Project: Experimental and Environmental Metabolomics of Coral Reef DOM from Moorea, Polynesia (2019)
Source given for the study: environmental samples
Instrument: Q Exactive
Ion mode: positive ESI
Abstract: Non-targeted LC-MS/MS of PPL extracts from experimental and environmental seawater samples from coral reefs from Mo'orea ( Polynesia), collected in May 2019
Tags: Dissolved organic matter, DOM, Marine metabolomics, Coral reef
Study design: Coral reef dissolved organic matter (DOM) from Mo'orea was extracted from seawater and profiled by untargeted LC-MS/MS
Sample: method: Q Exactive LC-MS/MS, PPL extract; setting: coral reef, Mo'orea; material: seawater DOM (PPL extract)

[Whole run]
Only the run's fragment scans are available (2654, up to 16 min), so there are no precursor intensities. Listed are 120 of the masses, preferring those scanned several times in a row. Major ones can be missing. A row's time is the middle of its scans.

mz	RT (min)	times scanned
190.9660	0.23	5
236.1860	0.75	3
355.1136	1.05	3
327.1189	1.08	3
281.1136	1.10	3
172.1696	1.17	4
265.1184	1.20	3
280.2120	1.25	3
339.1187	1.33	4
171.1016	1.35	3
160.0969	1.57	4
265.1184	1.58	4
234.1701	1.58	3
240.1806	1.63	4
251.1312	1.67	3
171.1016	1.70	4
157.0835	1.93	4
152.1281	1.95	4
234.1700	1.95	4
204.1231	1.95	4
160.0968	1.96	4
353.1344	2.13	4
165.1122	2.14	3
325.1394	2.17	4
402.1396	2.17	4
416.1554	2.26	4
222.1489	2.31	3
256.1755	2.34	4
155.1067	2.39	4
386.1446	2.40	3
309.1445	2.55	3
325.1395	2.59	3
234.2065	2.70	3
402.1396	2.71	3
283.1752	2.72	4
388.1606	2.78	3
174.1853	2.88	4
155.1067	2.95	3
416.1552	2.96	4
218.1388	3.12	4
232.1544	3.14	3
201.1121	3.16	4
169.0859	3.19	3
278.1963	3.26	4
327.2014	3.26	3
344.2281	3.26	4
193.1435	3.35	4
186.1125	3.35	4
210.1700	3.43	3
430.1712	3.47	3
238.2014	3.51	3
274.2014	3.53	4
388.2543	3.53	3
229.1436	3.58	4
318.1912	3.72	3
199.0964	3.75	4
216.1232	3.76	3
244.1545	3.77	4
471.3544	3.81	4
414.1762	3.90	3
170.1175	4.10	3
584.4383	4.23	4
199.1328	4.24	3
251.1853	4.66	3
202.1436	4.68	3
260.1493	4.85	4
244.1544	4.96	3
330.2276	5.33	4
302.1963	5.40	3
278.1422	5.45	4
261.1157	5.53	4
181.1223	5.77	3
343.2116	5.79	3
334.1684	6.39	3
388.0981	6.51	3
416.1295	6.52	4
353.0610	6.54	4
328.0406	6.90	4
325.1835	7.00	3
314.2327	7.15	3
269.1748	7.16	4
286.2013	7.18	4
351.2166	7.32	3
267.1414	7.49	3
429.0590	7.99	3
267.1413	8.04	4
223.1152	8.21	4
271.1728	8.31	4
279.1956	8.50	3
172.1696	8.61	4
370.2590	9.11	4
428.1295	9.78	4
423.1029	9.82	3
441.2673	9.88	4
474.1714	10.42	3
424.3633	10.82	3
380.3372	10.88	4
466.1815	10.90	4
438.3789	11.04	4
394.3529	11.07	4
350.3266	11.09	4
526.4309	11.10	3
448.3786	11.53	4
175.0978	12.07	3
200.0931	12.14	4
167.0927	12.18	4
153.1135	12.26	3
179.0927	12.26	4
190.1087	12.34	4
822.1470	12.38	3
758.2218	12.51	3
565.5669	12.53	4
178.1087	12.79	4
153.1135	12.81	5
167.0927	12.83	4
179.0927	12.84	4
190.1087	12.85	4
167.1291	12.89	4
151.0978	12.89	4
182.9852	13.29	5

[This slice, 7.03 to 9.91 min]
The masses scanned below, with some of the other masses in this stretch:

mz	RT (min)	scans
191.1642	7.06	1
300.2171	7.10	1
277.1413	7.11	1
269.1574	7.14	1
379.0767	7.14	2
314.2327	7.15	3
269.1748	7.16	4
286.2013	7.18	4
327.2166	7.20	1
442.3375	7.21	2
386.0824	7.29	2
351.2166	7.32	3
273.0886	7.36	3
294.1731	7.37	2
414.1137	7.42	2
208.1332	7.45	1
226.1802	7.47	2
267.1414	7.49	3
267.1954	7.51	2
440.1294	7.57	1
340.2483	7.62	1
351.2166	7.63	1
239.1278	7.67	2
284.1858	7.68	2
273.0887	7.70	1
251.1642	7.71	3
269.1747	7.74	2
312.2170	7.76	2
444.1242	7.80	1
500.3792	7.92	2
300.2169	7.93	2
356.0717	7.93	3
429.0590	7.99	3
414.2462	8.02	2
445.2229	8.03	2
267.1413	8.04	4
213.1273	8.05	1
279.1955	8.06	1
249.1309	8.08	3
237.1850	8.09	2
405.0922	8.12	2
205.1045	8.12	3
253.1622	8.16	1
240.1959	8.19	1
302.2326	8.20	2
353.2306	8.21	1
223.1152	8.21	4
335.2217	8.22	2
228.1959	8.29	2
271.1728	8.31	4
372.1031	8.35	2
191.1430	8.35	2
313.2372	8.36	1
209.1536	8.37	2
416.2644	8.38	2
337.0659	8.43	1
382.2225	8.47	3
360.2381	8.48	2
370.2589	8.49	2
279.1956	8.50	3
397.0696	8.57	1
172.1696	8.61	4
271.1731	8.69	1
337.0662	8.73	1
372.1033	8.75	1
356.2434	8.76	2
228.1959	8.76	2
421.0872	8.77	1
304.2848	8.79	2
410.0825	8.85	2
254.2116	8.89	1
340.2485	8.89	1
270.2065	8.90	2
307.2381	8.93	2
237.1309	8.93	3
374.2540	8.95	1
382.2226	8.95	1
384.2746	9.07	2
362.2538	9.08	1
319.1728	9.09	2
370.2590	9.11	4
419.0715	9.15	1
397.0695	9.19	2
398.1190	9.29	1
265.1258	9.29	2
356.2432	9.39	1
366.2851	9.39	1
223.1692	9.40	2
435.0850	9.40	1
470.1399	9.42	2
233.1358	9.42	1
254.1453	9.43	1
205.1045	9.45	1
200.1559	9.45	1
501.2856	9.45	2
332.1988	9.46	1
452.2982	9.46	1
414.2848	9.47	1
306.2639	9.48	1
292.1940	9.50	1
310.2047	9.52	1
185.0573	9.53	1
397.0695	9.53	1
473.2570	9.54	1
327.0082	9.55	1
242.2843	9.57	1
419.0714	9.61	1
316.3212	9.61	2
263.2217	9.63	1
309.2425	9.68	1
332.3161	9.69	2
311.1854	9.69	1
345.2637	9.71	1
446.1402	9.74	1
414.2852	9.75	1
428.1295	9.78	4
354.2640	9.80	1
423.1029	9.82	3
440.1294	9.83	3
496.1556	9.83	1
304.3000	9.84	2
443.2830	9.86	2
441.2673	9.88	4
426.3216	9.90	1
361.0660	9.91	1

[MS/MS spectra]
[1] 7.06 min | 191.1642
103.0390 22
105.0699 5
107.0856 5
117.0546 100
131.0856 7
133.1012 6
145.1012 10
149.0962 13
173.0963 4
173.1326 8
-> Best ion formula, uncertain: C10H23O3+. This scan alone may not settle the call. Much of the strong signal is not assigned to this ion.

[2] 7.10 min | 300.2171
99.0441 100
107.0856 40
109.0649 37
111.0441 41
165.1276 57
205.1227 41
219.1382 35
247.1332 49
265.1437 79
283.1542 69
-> Best ion formula, uncertain: C16H30NO4+. This scan alone may not settle the call.
Peak formulas, by exact mass:
99.0441 C5H7O2+
107.0856 C8H11+ loss of C8H19NO4
109.0649 C7H9O+ loss of C9H21NO3
111.0441 C6H7O2+ loss of C10H23NO2
165.1276 C11H17O+ loss of C5H13NO3
205.1227 C13H17O2+
219.1382 C14H19O2+

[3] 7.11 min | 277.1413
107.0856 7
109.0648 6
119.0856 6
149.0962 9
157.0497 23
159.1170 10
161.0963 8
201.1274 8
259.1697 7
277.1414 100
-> C14H22NaO4+; most likely C14H22O4 as [M+Na]+. No structure assigned.
Peak formulas, by exact mass:
107.0856 C8H11+ loss of C6H11NaO4
109.0648 C7H9O+ loss of C7H13NaO3
119.0856 C9H11+ loss of C5H11NaO4
157.0497 C7H9O4+ loss of C7H13Na
159.1170 C12H15+
161.0963 C11H13O+
201.1274 C14H17O+
277.1414 C14H22NaO4+ precursor

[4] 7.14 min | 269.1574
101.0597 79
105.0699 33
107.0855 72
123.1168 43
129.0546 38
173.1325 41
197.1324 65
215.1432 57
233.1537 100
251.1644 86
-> Best ion formula, uncertain: C15H25O2S+. This scan alone may not settle the call.
Peak formulas, by exact mass:
101.0597 C5H9O2+ loss of C10H16S
105.0699 C8H9+ loss of C7H16O2S
107.0855 C8H11+ loss of C7H14O2S
123.1168 C9H15+ loss of C6H10O2S
173.1325 C13H17+
197.1324 C15H17+
215.1432 C15H19O+
233.1537 C15H21O2+

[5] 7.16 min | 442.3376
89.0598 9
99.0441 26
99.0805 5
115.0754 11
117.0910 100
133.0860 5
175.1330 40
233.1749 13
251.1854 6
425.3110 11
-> Likely PPG (7), CC(O)COC(C)COC(C)COC(C)COC(C)COC(C)COC(C)CO or a close isomer (C21H44O8, [M+NH4]+). Class: Organooxygen compounds.
Peak formulas, by exact mass:
89.0598 C4H9O2+
99.0441 C5H7O2+
99.0805 C6H11O+
115.0754 C6H11O2+
117.0910 C6H13O2+
175.1330 C9H19O3+
233.1749 C12H25O4+
251.1854 C12H27O5+ loss of C9H21NO3
425.3110 C21H45O8+ loss of NH3
Possible structures for C21H44O8 [M+NH4]+ (probability):
0.44 PPG (7), CC(O)COC(C)COC(C)COC(C)COC(C)COC(C)COC(C)CO
0.10 OCCCOCCCOCCCOCCCOCCCOCCCOCCCO
0.07 CC(O)COCC(C)OCC(C)OCC(C)OCC(C)OCC(C)OCC(C)O
0.39 something else

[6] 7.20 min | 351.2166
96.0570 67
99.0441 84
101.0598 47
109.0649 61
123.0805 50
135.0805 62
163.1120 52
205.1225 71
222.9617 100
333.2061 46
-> Composition C20H31O5+; not identified further.
Peak formulas, by exact mass:
99.0441 C5H7O2+
101.0598 C5H9O2+
109.0649 C7H9O+
135.0805 C9H11O+
163.1120 C11H15O+ loss of C9H16O4
205.1225 C13H17O2+ loss of C7H14O3
333.2061 C20H29O4+ loss of H2O

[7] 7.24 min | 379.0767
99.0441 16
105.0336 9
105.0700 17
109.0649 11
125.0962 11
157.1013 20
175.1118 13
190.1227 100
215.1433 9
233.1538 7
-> Small ions: 157.1013 C12H13+, 125.0962 C8H13O+, 109.0649 C7H9O+, 105.0700 C8H9+, 99.0441 C5H7O2+. Tentative formulas, best first: C16H20BrN4O2+, score 0.14.

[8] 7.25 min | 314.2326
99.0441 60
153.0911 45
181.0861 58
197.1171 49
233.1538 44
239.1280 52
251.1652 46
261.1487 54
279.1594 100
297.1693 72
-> Best ion formula, uncertain: C17H32NO4+. This scan alone may not settle the call.
Peak formulas, by exact mass:
99.0441 C5H7O2+
153.0911 C9H13O2+ loss of C8H19NO2
197.1171 C11H17O3+ loss of C6H15NO
233.1538 C15H21O2+
251.1652 C15H23O3+

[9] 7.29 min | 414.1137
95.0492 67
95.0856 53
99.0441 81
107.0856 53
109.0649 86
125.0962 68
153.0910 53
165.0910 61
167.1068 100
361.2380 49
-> Small ions: 167.1068 C10H15O2+, 165.0910 C10H13O2+, 153.0910 C9H13O2+, 125.0962 C8H13O+, 109.0649 C7H9O+, 107.0856 C8H11+, 99.0441 C5H7O2+, 95.0856 C7H11+, 95.0492 C6H7O+. Tentative formulas, best first: C19H25ClNO5S+, score 0.08.

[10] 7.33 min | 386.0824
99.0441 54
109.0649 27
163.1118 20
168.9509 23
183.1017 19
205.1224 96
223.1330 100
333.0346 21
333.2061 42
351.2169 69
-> Small ions: 163.1118 C11H15O+, 109.0649 C7H9O+, 99.0441 C5H7O2+.

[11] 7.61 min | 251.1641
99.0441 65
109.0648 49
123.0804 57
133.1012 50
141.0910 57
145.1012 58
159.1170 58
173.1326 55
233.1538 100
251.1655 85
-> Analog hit: artemisinin | CC1CCC2C(C)C(=O)OC3OC4(C)CCC1C32OO4 | [M+H-H2O]+ | delta -13.9793 | +H2 -O. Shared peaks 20, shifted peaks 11. That gives C15H23O3+. The scaffold is a hypothesis.
Peak formulas, by exact mass:
109.0648 C7H9O+ loss of C8H14O2
145.1012 C11H13+ loss of C4H10O3
159.1170 C12H15+ loss of C3H8O3
173.1326 C13H17+ loss of C2H6O3
233.1538 C15H21O2+ loss of H2O
251.1655 C15H23O3+ precursor

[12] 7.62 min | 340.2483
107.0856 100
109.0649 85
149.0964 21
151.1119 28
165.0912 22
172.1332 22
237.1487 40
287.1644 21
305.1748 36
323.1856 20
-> Composition C19H34NO4+; not identified further.
Peak formulas, by exact mass:
107.0856 C8H11+
109.0649 C7H9O+
151.1119 C10H15O+ loss of C9H19NO3
165.0912 C10H13O2+ loss of C9H21NO2
172.1332 C9H18NO2+ loss of C10H16O2
237.1487 C14H21O3+ loss of C5H13NO

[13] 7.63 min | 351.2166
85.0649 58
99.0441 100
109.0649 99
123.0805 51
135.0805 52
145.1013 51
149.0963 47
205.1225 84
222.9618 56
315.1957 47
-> Composition C20H31O5+; not identified further.
Peak formulas, by exact mass:
85.0649 C5H9O+
99.0441 C5H7O2+
109.0649 C7H9O+
135.0805 C9H11O+
145.1013 C11H13+
205.1225 C13H17O2+ loss of C7H14O3
315.1957 C20H27O3+ loss of 2 H2O

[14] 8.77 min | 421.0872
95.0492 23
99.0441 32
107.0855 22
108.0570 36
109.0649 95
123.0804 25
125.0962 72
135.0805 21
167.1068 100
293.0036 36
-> Small ions: 167.1068 C10H15O2+, 135.0805 C9H11O+, 125.0962 C8H13O+, 109.0649 C7H9O+, 107.0855 C8H11+, 99.0441 C5H7O2+, 95.0492 C6H7O+. Tentative formulas, best first: C18H22BrN4O3+, score 0.28; C15H23ClNaO10+, score 0.16.

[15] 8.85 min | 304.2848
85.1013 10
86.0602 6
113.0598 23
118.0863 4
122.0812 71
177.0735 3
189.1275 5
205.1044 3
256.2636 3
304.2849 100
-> Best ion formula, uncertain: C17H38NO3+.
Peak formulas, by exact mass:
85.1013 C6H13+
86.0602 C4H8NO+
113.0598 C6H9O2+
118.0863 C5H12NO2+ loss of C12H26O
122.0812 C4H12NO3+ loss of C13H26
304.2849 C17H38NO3+ precursor
Possible structures for C17H37NO3 [M+H]+ (probability):
0.44 N,N-bis(2-hydroxyethyl)tridecan-1-amine oxide, CCCCCCCCCCCCC[N+]([O-])(CCO)CCO
0.56 something else

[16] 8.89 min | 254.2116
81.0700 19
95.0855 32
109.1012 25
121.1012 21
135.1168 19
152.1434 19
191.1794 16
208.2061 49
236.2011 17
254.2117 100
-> Composition C15H28NO2+; not identified further.
Peak formulas, by exact mass:
81.0700 C6H9+ loss of C9H19NO2
95.0855 C7H11+ loss of C8H17NO2
109.1012 C8H13+ loss of C7H15NO2
135.1168 C10H15+ loss of C5H13NO2
152.1434 C10H18N+ loss of C5H10O2
191.1794 C14H23+ loss of CH5NO2
208.2061 C14H26N+ loss of CH2O2
236.2011 C15H26NO+ loss of H2O
254.2117 C15H28NO2+ precursor

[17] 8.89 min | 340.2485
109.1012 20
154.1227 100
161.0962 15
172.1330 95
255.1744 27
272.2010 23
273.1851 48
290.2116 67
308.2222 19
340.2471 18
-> C19H34NO4+; most likely C19H33NO4 as [M+H]+. No structure assigned.
Peak formulas, by exact mass:
109.1012 C8H13+
154.1227 C9H16NO+ loss of C10H18O3
161.0962 C11H13O+
172.1330 C9H18NO2+ loss of C10H16O2
255.1744 C18H23O+
272.2010 C18H26NO+
273.1851 C18H25O2+
290.2116 C18H28NO2+
308.2222 C18H30NO3+ loss of CH4O
340.2471 C19H34NO4+ precursor

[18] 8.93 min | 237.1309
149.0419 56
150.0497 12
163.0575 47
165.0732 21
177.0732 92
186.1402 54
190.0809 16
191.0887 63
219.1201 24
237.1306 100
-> Composition C14H21OS+; not identified further.
Peak formulas, by exact mass:
149.0419 C9H9S+ loss of C5H12O
150.0497 C9H10S+•
163.0575 C10H11S+ loss of C4H10O
165.0732 C10H13S+ loss of C4H8O
177.0732 C11H13S+ loss of C3H8O
186.1402 C14H18+•
190.0809 C12H14S+•
191.0887 C12H15S+ loss of C2H6O
219.1201 C14H19S+ loss of H2O
237.1306 C14H21OS+ precursor

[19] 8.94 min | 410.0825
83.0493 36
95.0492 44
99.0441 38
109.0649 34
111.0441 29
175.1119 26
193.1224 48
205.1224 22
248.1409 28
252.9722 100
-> Small ions: 111.0441 C6H7O2+, 109.0649 C7H9O+, 99.0441 C5H7O2+, 95.0492 C6H7O+, 83.0493 C5H7O+. Tentative formulas, best first: C12H22NNaO11P+, score 0.20; C19H21ClNO5S+, score 0.11.

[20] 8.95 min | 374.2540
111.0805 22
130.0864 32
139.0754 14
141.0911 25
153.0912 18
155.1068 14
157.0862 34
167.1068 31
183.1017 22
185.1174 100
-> Composition C19H36NO6+; not identified further.
Peak formulas, by exact mass:
111.0805 C7H11O+
139.0754 C8H11O2+
141.0911 C8H13O2+
153.0912 C9H13O2+
155.1068 C9H15O2+
157.0862 C8H13O3+
167.1068 C10H15O2+
183.1017 C10H15O3+ loss of C9H21NO3
185.1174 C10H17O3+ loss of C9H19NO3

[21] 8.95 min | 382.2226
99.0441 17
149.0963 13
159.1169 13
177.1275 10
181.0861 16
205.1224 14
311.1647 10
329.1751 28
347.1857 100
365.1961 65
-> C20H32NO6+; most likely C20H28O6 as [M+NH4]+. No structure assigned.
Peak formulas, by exact mass:
99.0441 C5H7O2+
159.1169 C12H15+
177.1275 C12H17O+
181.0861 C10H13O3+
205.1224 C13H17O2+ loss of C7H15NO4
311.1647 C20H23O3+
329.1751 C20H25O4+ loss of 2 H2O + NH3
347.1857 C20H27O5+ loss of H2O + NH3
365.1961 C20H29O6+ loss of NH3

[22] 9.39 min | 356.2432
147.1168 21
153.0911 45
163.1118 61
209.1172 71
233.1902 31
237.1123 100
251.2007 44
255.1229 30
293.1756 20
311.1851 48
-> C19H34NO5+; most likely C19H30O5 as [M+NH4]+. No structure assigned.
Peak formulas, by exact mass:
147.1168 C11H15+
153.0911 C9H13O2+
163.1118 C11H15O+ loss of C8H19NO4
209.1172 C12H17O3+ loss of C7H17NO2
233.1902 C16H25O+ loss of C3H9NO4
251.2007 C16H27O2+ loss of C3H7NO3
255.1229 C13H19O5+ loss of C6H15N
293.1756 C17H25O4+
311.1851 C17H27O5+ loss of C2H7N

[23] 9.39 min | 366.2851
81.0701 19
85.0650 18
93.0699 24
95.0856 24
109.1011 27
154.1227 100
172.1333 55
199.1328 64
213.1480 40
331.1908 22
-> Tentative formulas, best first: C18H40NO6+, score 0.69. If C18H40NO6+: assigned product ions: 199.1328 C11H19O3+, 172.1333 C9H18NO2+, 154.1227 C9H16NO+, 109.1011 C8H13+, 95.0856 C7H11+, 93.0699 C7H9+, 85.0650 C5H9O+, 81.0701 C6H9+.

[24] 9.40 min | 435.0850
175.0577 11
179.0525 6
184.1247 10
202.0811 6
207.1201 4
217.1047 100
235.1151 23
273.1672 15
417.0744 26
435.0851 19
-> Neutral losses: H2O to 417.0744. Tentative formulas, best first: C19H24BrN4OS+, score 0.44.

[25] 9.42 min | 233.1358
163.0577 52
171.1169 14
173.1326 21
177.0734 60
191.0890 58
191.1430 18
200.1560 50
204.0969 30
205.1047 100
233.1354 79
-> Neutral losses: C2H4 to 205.1047, C3H6 to 191.0890, C4H8 to 177.0734. Tentative formulas, best first: C15H21S+, score 0.76. If C15H21S+: assigned product ions: 205.1047 C13H17S+, 191.0890 C12H15S+, 177.0734 C11H13S+, 173.1326 C13H17+, 171.1169 C13H15+, 163.0577 C10H11S+.

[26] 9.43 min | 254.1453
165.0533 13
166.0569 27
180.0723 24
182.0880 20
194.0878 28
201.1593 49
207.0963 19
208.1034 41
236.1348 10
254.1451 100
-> Neutral losses: H2O to 236.1348, C2H6O to 208.1034.

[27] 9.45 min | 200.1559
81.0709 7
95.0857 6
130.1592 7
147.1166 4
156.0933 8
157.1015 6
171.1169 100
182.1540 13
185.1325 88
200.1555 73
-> Small ions: 171.1169 C13H15+, 157.1015 C12H13+.

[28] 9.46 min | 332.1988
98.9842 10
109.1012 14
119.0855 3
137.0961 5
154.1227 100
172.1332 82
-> Best ion formula, uncertain: C18H31KNO2+. Another ion of the same compound would help confirm this.
Peak formulas, by exact mass:
98.9842 C2H4KO2+
109.1012 C8H13+
137.0961 C9H13O+ loss of C9H18KNO
154.1227 C9H16NO+ loss of C9H15KO
172.1332 C9H18NO2+ loss of C9H13K

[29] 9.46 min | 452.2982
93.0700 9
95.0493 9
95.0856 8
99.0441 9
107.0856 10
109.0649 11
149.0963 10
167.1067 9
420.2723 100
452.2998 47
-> C23H43NNaO6+; most likely C23H43NO6 as [M+Na]+. No structure assigned.
Peak formulas, by exact mass:
93.0700 C7H9+
95.0493 C6H7O+
95.0856 C7H11+
99.0441 C5H7O2+
107.0856 C8H11+
109.0649 C7H9O+
167.1067 C10H15O2+
420.2723 C22H39NNaO5+ loss of CH4O
452.2998 C23H43NNaO6+ precursor

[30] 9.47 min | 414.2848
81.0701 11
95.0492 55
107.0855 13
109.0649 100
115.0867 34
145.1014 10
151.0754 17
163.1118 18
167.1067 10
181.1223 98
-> C22H40NO6+; most likely C22H36O6 as [M+NH4]+. No structure assigned.
Peak formulas, by exact mass:
81.0701 C6H9+
95.0492 C6H7O+
107.0855 C8H11+
109.0649 C7H9O+
145.1014 C11H13+
151.0754 C9H11O2+
163.1118 C11H15O+
167.1067 C10H15O2+
181.1223 C11H17O2+

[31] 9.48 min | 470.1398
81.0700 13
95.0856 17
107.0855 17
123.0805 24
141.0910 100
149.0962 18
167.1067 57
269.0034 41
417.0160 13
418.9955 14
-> Small ions: 167.1067 C10H15O2+, 141.0910 C8H13O2+, 107.0855 C8H11+, 95.0856 C7H11+, 81.0700 C6H9+. Tentative formulas, best first: C28H21FNO5+, score 0.11.

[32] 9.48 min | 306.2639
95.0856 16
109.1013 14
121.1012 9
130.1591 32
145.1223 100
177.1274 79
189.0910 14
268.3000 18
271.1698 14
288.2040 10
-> Best ion formula, uncertain: C16H36NO4+. This scan alone may not settle the call.
Peak formulas, by exact mass:
95.0856 C7H11+
109.1013 C8H13+
145.1223 C8H17O2+ loss of C8H19NO2

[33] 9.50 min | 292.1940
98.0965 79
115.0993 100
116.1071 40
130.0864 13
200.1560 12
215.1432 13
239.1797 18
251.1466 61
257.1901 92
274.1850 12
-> [M+H]+ of C14H29NO3S; a weak lead is 2,6-dimethyl-4-octylsulfonylmorpholine, CCCCCCCCS(=O)(=O)N1CC(C)OC(C)C1 or something close to it.
Peak formulas, by exact mass:
98.0965 C6H12N+ loss of C8H18O3S
116.1071 C6H14NO+ loss of C8H16O2S
130.0864 C6H12NO2+ loss of C8H18OS
Possible structures for C14H29NO3S [M+H]+ (probability):
0.35 2,6-dimethyl-4-octylsulfonylmorpholine, CCCCCCCCS(=O)(=O)N1CC(C)OC(C)C1
0.65 something else

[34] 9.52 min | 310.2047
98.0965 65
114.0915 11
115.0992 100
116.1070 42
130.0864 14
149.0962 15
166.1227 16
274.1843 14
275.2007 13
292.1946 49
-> C14H32NO4S+; most likely C14H31NO4S as [M+H]+. No structure assigned.
Peak formulas, by exact mass:
98.0965 C6H12N+
114.0915 C6H12NO+
116.1070 C6H14NO+ loss of C8H18O3S
130.0864 C6H12NO2+
166.1227 C10H16NO+
274.1843 C14H28NO2S+ loss of 2 H2O
292.1946 C14H30NO3S+ loss of H2O

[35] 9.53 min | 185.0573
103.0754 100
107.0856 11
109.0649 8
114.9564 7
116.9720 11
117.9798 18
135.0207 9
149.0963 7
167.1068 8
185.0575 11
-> Composition C10H10NaO2+; not identified further. Another ion of the same compound would help confirm this. Much of the strong signal is not assigned to this ion.

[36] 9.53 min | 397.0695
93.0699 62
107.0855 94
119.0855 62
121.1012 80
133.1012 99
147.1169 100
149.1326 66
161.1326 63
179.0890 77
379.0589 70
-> Neutral losses: H2O to 379.0589. Small ions: 161.1326 C12H17+, 149.1326 C11H17+, 147.1169 C11H15+, 119.0855 C9H11+, 107.0855 C8H11+, 93.0699 C7H9+. Tentative formulas, best first: C16H17N2O8S+, score 0.49.

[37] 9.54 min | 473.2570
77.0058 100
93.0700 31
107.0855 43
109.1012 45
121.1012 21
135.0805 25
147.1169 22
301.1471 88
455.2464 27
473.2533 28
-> Neutral losses: H2O to 455.2464. Tentative formulas, best first: C24H41O7S+, score 0.89. If C24H41O7S+: fragments: 455.2464 C24H39O6S+, 301.1471 C15H25O4S+, 147.1169 C11H15+, 135.0805 C9H11O+, 109.1012 C8H13+, 107.0855 C8H11+, 93.0700 C7H9+, 77.0058 C2H5OS+.

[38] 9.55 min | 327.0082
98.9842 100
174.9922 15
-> Best ion formula, uncertain: C9H19Cl3O4P+.
Possible structures for C9H18Cl3O4P [M+H]+ (probability):
0.38 Tris(2-chloropropyl) phosphate, CC(Cl)COP(=O)(OCC(C)Cl)OCC(C)Cl
0.17 Tris(1-chloro-2-propyl)phosphate, CC(CCl)OP(=O)(OC(C)CCl)OC(C)CCl
0.06 bis(1-chloropropan-2-yl) 2-chloropropyl phosphate, CC(Cl)COP(=O)(OC(C)CCl)OC(C)CCl
0.04 1-chloropropan-2-yl bis(2-chloropropyl) phosphate, CC(Cl)COP(=O)(OCC(C)Cl)OC(C)CCl
0.04 Tris(3-chloropropyl) phosphate, O=P(OCCCCl)(OCCCCl)OCCCCl
0.31 something else

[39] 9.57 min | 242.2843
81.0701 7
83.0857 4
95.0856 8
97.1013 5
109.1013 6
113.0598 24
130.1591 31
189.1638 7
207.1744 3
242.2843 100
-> Composition C16H36N+; not identified further.

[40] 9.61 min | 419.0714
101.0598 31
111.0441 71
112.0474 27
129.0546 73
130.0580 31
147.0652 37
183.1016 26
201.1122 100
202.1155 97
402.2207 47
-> Small ions: 147.0652 C6H11O4+, 129.0546 C6H9O3+, 111.0441 C6H7O2+, 101.0598 C5H9O2+.

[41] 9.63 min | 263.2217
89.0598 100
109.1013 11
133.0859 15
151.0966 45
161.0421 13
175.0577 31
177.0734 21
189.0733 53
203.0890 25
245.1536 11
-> [M+H]+ of C14H30O4; a weak lead is 2-[2-(2-octoxyethoxy)ethoxy]ethanol, CCCCCCCCOCCOCCOCCO or something close to it. Class: Organooxygen compounds.
Peak formulas, by exact mass:
109.1013 C8H13+
151.0966 C6H15O4+ loss of C8H16
Possible structures for C14H30O4 [M+H]+ (probability):
0.14 2-[2-(2-octoxyethoxy)ethoxy]ethanol, CCCCCCCCOCCOCCOCCO
0.86 something else

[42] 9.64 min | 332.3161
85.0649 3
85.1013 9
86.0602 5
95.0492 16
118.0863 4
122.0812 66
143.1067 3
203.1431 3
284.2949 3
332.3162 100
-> Best ion formula, uncertain: C19H42NO3+.
Peak formulas, by exact mass:
85.1013 C6H13+
86.0602 C4H8NO+
95.0492 C6H7O+
118.0863 C5H12NO2+
122.0812 C4H12NO3+
284.2949 C18H38NO+ loss of CH4O2
332.3162 C19H42NO3+ precursor

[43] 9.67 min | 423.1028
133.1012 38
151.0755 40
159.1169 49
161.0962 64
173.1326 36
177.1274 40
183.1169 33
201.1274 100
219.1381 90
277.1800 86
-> Small ions: 173.1326 C13H17+, 159.1169 C12H15+, 151.0755 C9H11O2+.

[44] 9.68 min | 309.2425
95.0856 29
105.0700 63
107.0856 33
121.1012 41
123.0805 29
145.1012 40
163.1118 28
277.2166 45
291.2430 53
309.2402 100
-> Neutral losses: CH4O to 277.2166. Small ions: 163.1118 C11H15O+, 107.0856 C8H11+, 105.0700 C8H9+, 95.0856 C7H11+.

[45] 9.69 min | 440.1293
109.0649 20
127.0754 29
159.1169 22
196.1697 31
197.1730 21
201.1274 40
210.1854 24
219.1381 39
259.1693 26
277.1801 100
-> Small ions: 159.1169 C12H15+, 127.0754 C7H11O2+, 109.0649 C7H9O+. Tentative formulas, best first: C14H28NNaO11P+, score 0.13.

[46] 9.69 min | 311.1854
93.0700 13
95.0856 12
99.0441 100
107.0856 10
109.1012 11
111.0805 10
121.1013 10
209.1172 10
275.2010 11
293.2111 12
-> Composition C17H27O5+; not identified further. This scan alone may not settle the call.
Peak formulas, by exact mass:
93.0700 C7H9+
95.0856 C7H11+
99.0441 C5H7O2+
107.0856 C8H11+
109.1012 C8H13+
111.0805 C7H11O+
209.1172 C12H17O3+ loss of C5H10O2

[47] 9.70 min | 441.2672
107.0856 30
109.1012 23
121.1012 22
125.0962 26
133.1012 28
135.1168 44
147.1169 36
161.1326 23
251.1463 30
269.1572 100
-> Small ions: 161.1326 C12H17+, 147.1169 C11H15+, 135.1168 C10H15+, 125.0962 C8H13O+, 109.1012 C8H13+, 107.0856 C8H11+.

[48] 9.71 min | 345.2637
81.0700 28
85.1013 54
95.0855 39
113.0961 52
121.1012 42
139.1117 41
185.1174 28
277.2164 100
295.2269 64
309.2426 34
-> A weak lead: FA 18:1;O3 methyl ester, C19H36O5, [M+H]+.
Peak formulas, by exact mass:
81.0700 C6H9+
85.1013 C6H13+
95.0855 C7H11+
113.0961 C7H13O+
139.1117 C9H15O+
185.1174 C10H17O3+ loss of C9H20O2
277.2164 C18H29O2+
295.2269 C18H31O3+
309.2426 C19H33O3+ loss of 2 H2O

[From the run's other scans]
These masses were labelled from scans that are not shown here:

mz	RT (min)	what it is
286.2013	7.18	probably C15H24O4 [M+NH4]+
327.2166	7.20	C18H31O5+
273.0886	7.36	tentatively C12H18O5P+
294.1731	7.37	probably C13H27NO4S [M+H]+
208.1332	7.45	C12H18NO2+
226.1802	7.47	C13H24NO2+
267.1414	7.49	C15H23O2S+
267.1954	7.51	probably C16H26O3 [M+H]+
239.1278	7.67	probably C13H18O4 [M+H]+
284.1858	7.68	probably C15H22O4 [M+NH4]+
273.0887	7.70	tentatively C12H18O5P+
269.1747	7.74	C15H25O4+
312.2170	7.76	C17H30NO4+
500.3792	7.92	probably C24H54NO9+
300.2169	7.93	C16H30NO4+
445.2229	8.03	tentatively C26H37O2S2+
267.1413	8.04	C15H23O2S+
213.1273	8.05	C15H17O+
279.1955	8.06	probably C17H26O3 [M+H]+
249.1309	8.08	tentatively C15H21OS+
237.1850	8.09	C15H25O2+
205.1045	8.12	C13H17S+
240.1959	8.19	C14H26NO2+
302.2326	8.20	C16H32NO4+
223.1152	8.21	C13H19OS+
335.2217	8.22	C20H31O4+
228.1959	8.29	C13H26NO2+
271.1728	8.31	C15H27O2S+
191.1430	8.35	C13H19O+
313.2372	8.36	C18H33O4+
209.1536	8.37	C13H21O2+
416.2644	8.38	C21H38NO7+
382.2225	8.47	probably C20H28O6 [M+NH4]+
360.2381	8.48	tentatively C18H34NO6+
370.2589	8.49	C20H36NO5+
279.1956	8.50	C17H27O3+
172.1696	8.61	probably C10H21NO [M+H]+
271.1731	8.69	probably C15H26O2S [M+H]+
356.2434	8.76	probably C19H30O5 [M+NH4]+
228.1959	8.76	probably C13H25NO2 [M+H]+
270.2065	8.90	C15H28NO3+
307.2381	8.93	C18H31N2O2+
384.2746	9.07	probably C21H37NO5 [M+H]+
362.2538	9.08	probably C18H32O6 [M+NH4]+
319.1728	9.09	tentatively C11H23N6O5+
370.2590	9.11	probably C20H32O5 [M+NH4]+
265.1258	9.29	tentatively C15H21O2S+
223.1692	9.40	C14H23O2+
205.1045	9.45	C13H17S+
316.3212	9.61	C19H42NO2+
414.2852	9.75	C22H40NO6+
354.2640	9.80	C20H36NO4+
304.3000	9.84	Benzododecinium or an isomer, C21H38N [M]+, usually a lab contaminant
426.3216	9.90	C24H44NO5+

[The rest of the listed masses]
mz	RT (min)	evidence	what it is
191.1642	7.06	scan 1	tentatively C10H23O3+ (the spectrum may be mixed)
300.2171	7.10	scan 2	tentatively C16H30NO4+
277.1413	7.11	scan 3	probably C14H22O4 [M+Na]+
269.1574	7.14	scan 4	tentatively C15H25O2S+
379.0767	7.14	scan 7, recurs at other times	unknown (perhaps background, or a peak's tail)
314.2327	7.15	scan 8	tentatively C17H32NO4+
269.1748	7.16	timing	probably [M+H]+ of the molecule that gives 286.2013 (C15H24O4)
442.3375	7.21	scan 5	likely PPG (7) or an isomer, C21H44O8 [M+NH4]+, usually a lab contaminant
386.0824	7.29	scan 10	unknown
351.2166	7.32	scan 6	C20H31O5+
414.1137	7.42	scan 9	unknown
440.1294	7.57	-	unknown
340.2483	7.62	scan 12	C19H34NO4+
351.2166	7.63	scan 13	C20H31O5+
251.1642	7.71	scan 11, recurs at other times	C15H23O3+ (perhaps background, or a peak's tail)
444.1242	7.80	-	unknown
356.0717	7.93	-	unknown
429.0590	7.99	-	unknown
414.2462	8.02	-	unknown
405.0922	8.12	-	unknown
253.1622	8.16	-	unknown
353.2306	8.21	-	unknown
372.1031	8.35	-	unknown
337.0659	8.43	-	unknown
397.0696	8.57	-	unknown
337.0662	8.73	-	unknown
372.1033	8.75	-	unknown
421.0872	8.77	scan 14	unknown
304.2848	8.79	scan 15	tentatively C17H38NO3+
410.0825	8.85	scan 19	unknown
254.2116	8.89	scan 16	C15H28NO2+
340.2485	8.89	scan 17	probably C19H33NO4 [M+H]+
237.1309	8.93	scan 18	C14H21OS+
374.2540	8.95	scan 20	C19H36NO6+
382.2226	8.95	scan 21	probably C20H28O6 [M+NH4]+
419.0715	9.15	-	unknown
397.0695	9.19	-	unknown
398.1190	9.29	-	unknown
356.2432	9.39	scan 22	probably C19H30O5 [M+NH4]+
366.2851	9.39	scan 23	unknown
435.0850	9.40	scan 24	unknown
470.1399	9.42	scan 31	unknown
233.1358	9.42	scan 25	unknown
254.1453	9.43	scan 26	unknown
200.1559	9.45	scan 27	unknown
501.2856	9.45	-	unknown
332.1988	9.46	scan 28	tentatively C18H31KNO2+
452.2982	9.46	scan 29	probably C23H43NO6 [M+Na]+
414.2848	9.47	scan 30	probably C22H36O6 [M+NH4]+
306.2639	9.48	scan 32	tentatively C16H36NO4+
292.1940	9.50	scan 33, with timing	tentatively 2,6-dimethyl-4-octylsulfonylmorpholine or an isomer, C14H29NO3S [M+H]+, though it may just be [M+H-H2O]+ of the molecule that gives 310.2047 (C14H31NO4S)
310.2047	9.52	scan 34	probably C14H31NO4S [M+H]+
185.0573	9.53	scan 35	probably C10H10NaO2+ (the spectrum may be mixed)
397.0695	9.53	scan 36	unknown
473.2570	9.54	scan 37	unknown
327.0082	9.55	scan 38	tentatively C9H19Cl3O4P+
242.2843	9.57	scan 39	probably C16H36N+
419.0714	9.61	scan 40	unknown
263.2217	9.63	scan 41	tentatively 2-[2-(2-octoxyethoxy)ethoxy]ethanol or an isomer, C14H30O4 [M+H]+, usually a lab contaminant
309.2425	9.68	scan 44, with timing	probably [M+H-2H2O]+ of the molecule that gives 345.2637 (tentatively FA 18:1;O3 methyl ester)
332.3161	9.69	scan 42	tentatively C19H42NO3+
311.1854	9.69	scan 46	probably C17H27O5+
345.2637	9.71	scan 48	tentatively FA 18:1;O3 methyl ester, C19H36O5 [M+H]+
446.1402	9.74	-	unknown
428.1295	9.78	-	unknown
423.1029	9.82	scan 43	unknown
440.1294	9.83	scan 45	unknown
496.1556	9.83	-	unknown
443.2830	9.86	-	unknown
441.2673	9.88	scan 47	unknown
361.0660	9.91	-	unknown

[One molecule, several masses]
- At 7.18 min, 2 masses probably come from one molecule, C15H24O4: 286.2013 [M+NH4]+ and 269.1748 [M+H]+.
- At 9.71 min, 2 masses probably come from one molecule, tentatively FA 18:1;O3 methyl ester (C19H36O5): 345.2637 [M+H]+ and 309.2425 [M+H-2H2O]+.